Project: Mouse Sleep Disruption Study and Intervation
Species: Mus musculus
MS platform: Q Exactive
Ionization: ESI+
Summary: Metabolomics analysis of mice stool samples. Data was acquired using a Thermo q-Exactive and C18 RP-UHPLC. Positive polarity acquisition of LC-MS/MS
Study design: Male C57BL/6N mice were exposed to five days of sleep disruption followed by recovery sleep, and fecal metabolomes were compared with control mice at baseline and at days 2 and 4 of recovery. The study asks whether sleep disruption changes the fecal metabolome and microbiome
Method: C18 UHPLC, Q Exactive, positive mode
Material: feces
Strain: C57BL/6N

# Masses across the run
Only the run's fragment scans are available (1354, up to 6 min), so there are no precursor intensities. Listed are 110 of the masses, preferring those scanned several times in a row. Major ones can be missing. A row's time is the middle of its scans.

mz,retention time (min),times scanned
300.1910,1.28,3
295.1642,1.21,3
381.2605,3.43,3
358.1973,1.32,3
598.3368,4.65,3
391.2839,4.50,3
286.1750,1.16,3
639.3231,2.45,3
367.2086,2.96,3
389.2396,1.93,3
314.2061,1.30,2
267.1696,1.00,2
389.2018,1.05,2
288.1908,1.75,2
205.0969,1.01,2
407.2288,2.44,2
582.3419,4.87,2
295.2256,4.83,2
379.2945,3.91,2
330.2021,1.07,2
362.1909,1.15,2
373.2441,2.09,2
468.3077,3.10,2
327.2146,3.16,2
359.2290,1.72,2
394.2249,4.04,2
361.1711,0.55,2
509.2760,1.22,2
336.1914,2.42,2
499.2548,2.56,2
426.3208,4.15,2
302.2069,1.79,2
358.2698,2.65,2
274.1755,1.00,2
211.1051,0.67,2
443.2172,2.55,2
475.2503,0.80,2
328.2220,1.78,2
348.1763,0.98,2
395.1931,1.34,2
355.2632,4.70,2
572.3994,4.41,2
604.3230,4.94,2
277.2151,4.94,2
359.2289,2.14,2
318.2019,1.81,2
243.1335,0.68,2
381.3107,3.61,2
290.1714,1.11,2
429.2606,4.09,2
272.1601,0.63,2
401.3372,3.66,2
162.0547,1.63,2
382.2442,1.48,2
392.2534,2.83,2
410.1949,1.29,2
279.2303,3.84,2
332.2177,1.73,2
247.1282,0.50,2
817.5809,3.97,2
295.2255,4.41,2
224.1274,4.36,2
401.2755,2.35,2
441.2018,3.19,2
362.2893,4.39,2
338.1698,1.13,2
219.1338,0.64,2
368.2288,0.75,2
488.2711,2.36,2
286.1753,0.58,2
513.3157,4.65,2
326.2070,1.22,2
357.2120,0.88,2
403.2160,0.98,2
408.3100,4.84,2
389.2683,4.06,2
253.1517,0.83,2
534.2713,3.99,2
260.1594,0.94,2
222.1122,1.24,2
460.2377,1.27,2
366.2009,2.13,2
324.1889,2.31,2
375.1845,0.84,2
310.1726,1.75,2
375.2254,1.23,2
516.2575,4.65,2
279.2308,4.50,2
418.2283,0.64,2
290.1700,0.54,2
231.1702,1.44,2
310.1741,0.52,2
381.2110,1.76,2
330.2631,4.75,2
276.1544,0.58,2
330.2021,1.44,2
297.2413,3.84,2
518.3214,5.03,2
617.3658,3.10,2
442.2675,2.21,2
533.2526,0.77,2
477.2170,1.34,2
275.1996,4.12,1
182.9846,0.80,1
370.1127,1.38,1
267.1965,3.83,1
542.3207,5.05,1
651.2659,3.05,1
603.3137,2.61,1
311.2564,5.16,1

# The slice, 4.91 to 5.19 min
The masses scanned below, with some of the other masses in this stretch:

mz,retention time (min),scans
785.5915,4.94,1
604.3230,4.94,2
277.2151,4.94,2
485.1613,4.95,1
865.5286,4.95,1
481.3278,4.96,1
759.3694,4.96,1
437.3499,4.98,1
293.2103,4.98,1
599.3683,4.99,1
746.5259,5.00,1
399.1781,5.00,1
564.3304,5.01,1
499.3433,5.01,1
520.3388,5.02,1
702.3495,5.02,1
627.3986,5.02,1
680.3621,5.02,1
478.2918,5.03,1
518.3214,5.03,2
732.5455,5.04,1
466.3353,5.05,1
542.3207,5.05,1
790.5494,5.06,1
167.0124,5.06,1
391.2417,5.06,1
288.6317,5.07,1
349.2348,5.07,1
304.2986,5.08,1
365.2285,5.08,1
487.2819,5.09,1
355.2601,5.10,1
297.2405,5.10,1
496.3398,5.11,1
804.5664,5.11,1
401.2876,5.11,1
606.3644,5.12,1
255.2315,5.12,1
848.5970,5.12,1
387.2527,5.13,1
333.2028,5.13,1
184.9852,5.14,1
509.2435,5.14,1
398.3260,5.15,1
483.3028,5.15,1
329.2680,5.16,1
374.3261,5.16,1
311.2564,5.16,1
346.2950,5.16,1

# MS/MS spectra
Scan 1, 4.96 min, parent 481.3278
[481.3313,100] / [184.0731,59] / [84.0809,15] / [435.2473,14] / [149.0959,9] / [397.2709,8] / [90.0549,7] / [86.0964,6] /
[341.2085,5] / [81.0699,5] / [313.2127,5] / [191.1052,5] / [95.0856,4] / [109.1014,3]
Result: Small ions: 109.1014 C8H13+, 95.0856 C7H11+, 90.0549 C3H8NO2+, 86.0964 C5H12N+, 84.0809 C5H10N+, 81.0699 C6H9+. Commonly read as 84.0809 (lysine or pipecolate immonium), though other structures fit.

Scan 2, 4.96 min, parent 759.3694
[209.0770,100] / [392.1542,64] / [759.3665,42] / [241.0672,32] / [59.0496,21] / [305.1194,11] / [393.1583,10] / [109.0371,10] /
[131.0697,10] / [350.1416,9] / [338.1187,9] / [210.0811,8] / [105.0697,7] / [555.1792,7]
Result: Small ions: 105.0697 C8H9+, 59.0496 C3H7O+.

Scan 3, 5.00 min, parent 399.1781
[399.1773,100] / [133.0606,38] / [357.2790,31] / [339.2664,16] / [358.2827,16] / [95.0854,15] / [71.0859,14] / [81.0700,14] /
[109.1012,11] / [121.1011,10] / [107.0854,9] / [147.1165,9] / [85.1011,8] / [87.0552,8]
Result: Tentative composition C21H28NaO6+.
Annotated peaks:
- 71.0859 C5H11+
- 81.0700 C6H9+
- 85.1011 C6H13+
- 95.0854 C7H11+
- 107.0854 C8H11+
- 109.1012 C8H13+
- 121.1011 C9H13+
- 147.1165 C11H15+
- 399.1773 precursor

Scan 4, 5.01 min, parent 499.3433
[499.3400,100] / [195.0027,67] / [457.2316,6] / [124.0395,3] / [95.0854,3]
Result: Tentative composition C31H47O5+. This scan alone may not settle the call.

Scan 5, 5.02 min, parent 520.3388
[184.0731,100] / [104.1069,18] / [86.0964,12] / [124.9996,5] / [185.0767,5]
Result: Lipid: LPC 18:2 (C26H50NO7P, [M+H]+).
Annotated peaks:
- 86.0964 C5H12N+
- 104.1069 C5H14NO+
- 124.9996 C2H6O4P+
- 184.0731 C5H15NO4P+

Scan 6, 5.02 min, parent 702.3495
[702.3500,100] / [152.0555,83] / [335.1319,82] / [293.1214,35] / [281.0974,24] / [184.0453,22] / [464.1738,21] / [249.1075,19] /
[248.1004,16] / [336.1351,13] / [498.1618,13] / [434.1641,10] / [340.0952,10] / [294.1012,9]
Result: Ion C33H53N5NaO8S+, likely [M+Na]+ of C33H53N5O8S; structure open.
Annotated peaks:
- 248.1004 C10H15N3NaO3+
- 249.1075 C9H17N2O6+
- 702.3500 precursor

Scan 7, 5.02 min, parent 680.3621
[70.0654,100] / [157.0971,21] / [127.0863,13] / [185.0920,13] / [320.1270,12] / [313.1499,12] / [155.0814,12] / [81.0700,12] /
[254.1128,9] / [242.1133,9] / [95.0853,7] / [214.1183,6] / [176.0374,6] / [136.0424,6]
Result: Small ions: 95.0853 C7H11+, 81.0700 C6H9+, 70.0654 C4H8N+. Commonly read as 70.0654 (proline immonium), though other structures fit.

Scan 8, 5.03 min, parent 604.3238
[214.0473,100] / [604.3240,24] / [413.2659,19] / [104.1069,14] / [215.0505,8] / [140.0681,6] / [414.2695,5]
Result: Ion C34H47NNaO7+, likely [M+Na]+ of C34H47NO7; structure open. This scan alone may not settle the call.
Structure candidates for C34H47NO7 [M+Na]+, most likely first:
- CC(CCC(=O)O)C1CCC2C3C(O)CC4CC(OC(=O)CC5C(=O)Nc6ccccc65)CCC4(C)C3CC(O)C12C (in silico) (0.14)
- not listed (0.86)
Annotated peaks:
- 104.1069 C5H14NO+
- 140.0681 C5H11NNaO2+
- 214.0473 C10H9NNaO3+
- 604.3240 precursor

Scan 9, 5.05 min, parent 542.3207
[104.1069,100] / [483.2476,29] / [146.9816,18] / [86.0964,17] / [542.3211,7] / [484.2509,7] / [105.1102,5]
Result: Appears at about the same time as scan 5, and the two masses fit one molecule, C26H50NO7P, as [M+H]+ there and [M+Na]+ here. So this ion is probably C26H50NNaO7P+.
Annotated peaks:
- 86.0964 C5H12N+
- 104.1069 C5H14NO+
- 146.9816 C2H5NaO4P+
- 483.2476 C23H41NaO7P+ (C3H9N lost)
- 542.3211 precursor

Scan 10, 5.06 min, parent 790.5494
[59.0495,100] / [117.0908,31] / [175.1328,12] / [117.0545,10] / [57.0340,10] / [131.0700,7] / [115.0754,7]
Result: Small ions: 117.0545 C5H9O3+, 59.0495 C3H7O+, 57.0340 C3H5O+.

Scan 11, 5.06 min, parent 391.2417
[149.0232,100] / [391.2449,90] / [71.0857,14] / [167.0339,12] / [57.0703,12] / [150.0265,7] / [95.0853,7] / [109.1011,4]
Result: Small ions: 95.0853 C7H11+, 71.0857 C5H11+, 57.0703 C4H9+.

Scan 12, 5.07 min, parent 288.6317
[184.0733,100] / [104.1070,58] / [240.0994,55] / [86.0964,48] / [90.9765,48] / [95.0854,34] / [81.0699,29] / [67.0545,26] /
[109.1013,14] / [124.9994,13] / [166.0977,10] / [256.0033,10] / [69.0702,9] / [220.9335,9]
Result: Small ions: 86.0964 C5H12N+, 81.0699 C6H9+, 69.0702 C5H9+, 67.0545 C5H7+.

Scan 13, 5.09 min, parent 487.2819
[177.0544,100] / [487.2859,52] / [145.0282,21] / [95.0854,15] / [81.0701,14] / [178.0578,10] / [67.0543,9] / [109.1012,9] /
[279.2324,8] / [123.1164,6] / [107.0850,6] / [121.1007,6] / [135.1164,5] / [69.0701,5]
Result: Small ions: 135.1164 C10H15+, 123.1164 C9H15+, 121.1007 C9H13+, 109.1012 C8H13+, 107.0850 C8H11+, 95.0854 C7H11+, 81.0701 C6H9+, 67.0543 C5H7+. Candidate ion formulas, none certain: C32H39O4+ 0.30.

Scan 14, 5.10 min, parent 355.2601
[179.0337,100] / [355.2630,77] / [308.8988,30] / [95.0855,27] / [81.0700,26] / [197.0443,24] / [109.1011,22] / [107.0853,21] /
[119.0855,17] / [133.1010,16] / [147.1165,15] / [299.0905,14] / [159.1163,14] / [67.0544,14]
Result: Small ions: 159.1163 C12H15+, 147.1165 C11H15+, 133.1010 C10H13+, 119.0855 C9H11+, 109.1011 C8H13+, 107.0853 C8H11+, 95.0855 C7H11+, 81.0700 C6H9+, 67.0544 C5H7+.

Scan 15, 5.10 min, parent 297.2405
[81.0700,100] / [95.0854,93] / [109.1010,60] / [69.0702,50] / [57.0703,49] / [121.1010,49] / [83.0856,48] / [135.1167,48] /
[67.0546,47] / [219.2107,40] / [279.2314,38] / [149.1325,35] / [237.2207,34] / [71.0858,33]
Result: A weak lead: FA 18:1;O2, C18H34O4, [M+H-H2O]+.
Annotated peaks:
- 57.0703 C4H9+
- 67.0546 C5H7+
- 69.0702 C5H9+
- 71.0858 C5H11+
- 81.0700 C6H9+
- 83.0856 C6H11+
- 95.0854 C7H11+
- 109.1010 C8H13+
- 121.1010 C9H13+
- 135.1167 C10H15+
- 149.1325 C11H17+
- 219.2107 C16H27+ (C2H6O3 lost)
- 237.2207 C16H29O+ (C2H4O2 lost)
- 279.2314 C18H31O2+ (H2O lost)

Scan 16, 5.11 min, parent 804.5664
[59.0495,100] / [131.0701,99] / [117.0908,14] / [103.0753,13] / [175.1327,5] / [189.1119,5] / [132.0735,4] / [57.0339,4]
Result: Tentative composition C39H82NO15+.
Structure candidates for C39H78O15 [M+NH4]+, most likely first:
- CC(O)COC(C)COC(C)COC(C)COC(C)COC(C)COC(C)COC(C)COC(C)COC(C)COC(C)COC(C)COC(C)C(=O)O (in silico) (0.11)
- CC(O)COC(C)COC(C)COC(C)COC(C)COC(C)COC(C)COC(C)COC(C)COC(C)COC(C)COC(C)COCCC(=O)O (0.06)
- not listed (0.83)
Annotated peaks:
- 57.0339 C3H5O+
- 59.0495 C3H7O+
- 103.0753 C5H11O2+
- 117.0908 C6H13O2+
- 131.0701 C6H11O3+
- 175.1327 C9H19O3+
- 189.1119 C9H17O4+

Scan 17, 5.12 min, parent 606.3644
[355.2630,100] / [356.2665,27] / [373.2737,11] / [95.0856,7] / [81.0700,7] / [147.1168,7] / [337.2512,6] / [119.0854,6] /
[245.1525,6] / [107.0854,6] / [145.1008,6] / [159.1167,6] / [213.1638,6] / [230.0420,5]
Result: Small ions: 159.1167 C12H15+, 147.1168 C11H15+, 145.1008 C11H13+, 119.0854 C9H11+, 107.0854 C8H11+, 95.0856 C7H11+, 81.0700 C6H9+.

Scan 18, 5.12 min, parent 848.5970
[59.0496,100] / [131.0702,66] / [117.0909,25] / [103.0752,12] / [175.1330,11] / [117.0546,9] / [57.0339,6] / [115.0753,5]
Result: Tentative composition C50H83NNaO8+. Another ion of the same compound would help confirm this.
Annotated peaks:
- 57.0339 C3H5O+
- 59.0496 C3H7O+
- 103.0752 C5H11O2+
- 115.0753 C6H11O2+
- 117.0546 C5H9O3+
- 117.0909 C6H13O2+
- 131.0702 C6H11O3+
- 175.1330 C9H19O3+

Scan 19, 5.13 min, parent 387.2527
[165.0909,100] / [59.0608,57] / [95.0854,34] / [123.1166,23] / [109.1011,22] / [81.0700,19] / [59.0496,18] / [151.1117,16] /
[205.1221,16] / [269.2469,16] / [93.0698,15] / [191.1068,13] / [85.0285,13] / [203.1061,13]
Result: Ion C24H35O4+, likely [M+H]+ of C24H34O4; structure open. Class: Prenol lipids.
Structure candidates for C24H34O4 [M+H]+, most likely first:
- 9'-Carboxy-alpha-tocotrienol, CC(=CCCC1(C)CCc2c(C)c(O)c(C)c(C)c2O1)CCC=C(C)C(=O)O (0.49)
- CC(=CCCC1(C)CCc2cc(O)cc(C)c2O1)CCC=C(C)CCC(=O)O (0.07)
- not listed (0.44)
Annotated peaks:
- 59.0496 C3H7O+
- 81.0700 C6H9+
- 85.0285 C4H5O2+
- 93.0698 C7H9+
- 95.0854 C7H11+
- 109.1011 C8H13+
- 123.1166 C9H15+
- 151.1117 C10H15O+
- 165.0909 C10H13O2+
- 191.1068 C12H15O2+
- 203.1061 C13H15O2+
- 205.1221 C13H17O2+

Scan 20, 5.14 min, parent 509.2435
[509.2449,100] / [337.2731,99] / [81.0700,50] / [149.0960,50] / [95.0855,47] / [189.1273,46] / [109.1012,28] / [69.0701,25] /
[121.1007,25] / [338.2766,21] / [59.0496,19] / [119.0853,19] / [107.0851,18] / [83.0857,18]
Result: Small ions: 121.1007 C9H13+, 119.0853 C9H11+, 109.1012 C8H13+, 107.0851 C8H11+, 95.0855 C7H11+, 83.0857 C6H11+, 81.0700 C6H9+, 69.0701 C5H9+, 59.0496 C3H7O+. Candidate ion formulas, none certain: C20H37N4O11+ 0.12.

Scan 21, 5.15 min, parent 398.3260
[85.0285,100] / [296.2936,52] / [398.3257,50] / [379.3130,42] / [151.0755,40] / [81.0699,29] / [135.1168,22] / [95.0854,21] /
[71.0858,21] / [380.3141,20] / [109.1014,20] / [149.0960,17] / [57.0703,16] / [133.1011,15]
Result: Tentative composition C23H44NO4+.
Annotated peaks:
- 57.0703 C4H9+
- 71.0858 C5H11+
- 81.0699 C6H9+
- 85.0285 C4H5O2+
- 95.0854 C7H11+
- 109.1014 C8H13+
- 133.1011 C10H13+
- 135.1168 C10H15+
- 149.0960 C10H13O+
- 151.0755 C9H11O2+
- 296.2936 C19H38NO+
- 398.3257 precursor

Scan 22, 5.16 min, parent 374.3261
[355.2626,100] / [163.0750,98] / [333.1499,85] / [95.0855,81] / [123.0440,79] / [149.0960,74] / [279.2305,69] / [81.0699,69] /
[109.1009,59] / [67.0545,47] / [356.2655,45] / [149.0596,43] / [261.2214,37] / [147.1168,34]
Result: Ion C21H44NO4+, likely [M+NH4]+ of C21H40O4; structure open.
Annotated peaks:
- 67.0545 C5H7+
- 81.0699 C6H9+
- 95.0855 C7H11+
- 109.1009 C8H13+
- 123.0440 C7H7O2+
- 147.1168 C11H15+
- 149.0960 C10H13O+
- 261.2214 C18H29O+
- 279.2305 C18H31O2+

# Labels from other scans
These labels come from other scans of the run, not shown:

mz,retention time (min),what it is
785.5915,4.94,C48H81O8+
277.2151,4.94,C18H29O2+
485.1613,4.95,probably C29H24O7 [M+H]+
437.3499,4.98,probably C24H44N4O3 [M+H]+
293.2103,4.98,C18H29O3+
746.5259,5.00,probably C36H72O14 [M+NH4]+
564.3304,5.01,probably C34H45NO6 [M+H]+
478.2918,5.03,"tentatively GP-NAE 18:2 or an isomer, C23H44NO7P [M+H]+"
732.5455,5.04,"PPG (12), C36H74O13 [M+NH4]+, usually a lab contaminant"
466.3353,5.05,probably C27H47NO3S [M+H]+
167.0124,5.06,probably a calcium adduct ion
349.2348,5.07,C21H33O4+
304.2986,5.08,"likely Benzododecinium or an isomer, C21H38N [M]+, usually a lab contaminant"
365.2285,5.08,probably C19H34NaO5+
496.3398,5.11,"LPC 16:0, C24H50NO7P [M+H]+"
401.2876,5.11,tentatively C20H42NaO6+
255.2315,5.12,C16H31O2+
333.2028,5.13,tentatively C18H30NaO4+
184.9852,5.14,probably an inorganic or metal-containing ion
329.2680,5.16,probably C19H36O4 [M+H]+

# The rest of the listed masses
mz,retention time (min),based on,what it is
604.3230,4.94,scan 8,probably C34H47NO7 [M+Na]+
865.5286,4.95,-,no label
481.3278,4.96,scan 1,no label
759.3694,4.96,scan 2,no label
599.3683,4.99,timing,probably [M+NH4]+ of the molecule that gives 604.3230 (C34H47NO7)
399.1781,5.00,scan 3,tentatively C21H28NaO6+
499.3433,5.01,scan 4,tentatively C31H47O5+
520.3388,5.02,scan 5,"LPC 18:2, C26H50NO7P [M+H]+"
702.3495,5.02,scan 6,probably C33H53N5O8S [M+Na]+
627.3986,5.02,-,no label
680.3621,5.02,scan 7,no label
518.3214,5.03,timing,probably [M+Na]+ of the molecule that gives 496.3398 (LPC 16:0)
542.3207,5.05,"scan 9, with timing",probably [M+Na]+ of the molecule that gives 520.3388 (LPC 18:2)
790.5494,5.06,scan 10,no label
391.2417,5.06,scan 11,no label
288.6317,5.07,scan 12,no label
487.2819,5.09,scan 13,no label
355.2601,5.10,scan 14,no label
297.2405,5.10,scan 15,"tentatively FA 18:1;O2, C18H34O4 [M+H-H2O]+"
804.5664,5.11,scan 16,tentatively C39H82NO15+
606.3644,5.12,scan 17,no label
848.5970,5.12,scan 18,tentatively C50H83NNaO8+
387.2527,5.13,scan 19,probably C24H34O4 [M+H]+
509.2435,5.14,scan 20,no label
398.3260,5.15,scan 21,tentatively C23H44NO4+
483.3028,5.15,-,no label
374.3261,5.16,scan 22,probably C21H40O4 [M+NH4]+
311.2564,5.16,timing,probably [M+H-H2O]+ of the molecule that gives 329.2680 (C19H36O4)
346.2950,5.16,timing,probably [M+NH4]+ of the molecule that gives 329.2680 (C19H36O4)

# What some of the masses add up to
- At 4.94 min, 2 masses probably come from one molecule, C34H47NO7: 604.3230 [M+Na]+ and 599.3683 [M+NH4]+.
- At 5.02 min, 2 masses probably come from one molecule, LPC 18:2 (C26H50NO7P): 520.3388 [M+H]+ and 542.3207 [M+Na]+.
- At 5.11 min, 2 masses probably come from one molecule, LPC 16:0 (C24H50NO7P): 496.3398 [M+H]+ and 518.3214 [M+Na]+.
- At 5.16 min, 3 masses probably come from one molecule, C19H36O4: 329.2680 [M+H]+, 346.2950 [M+NH4]+ and 311.2564 [M+H-H2O]+.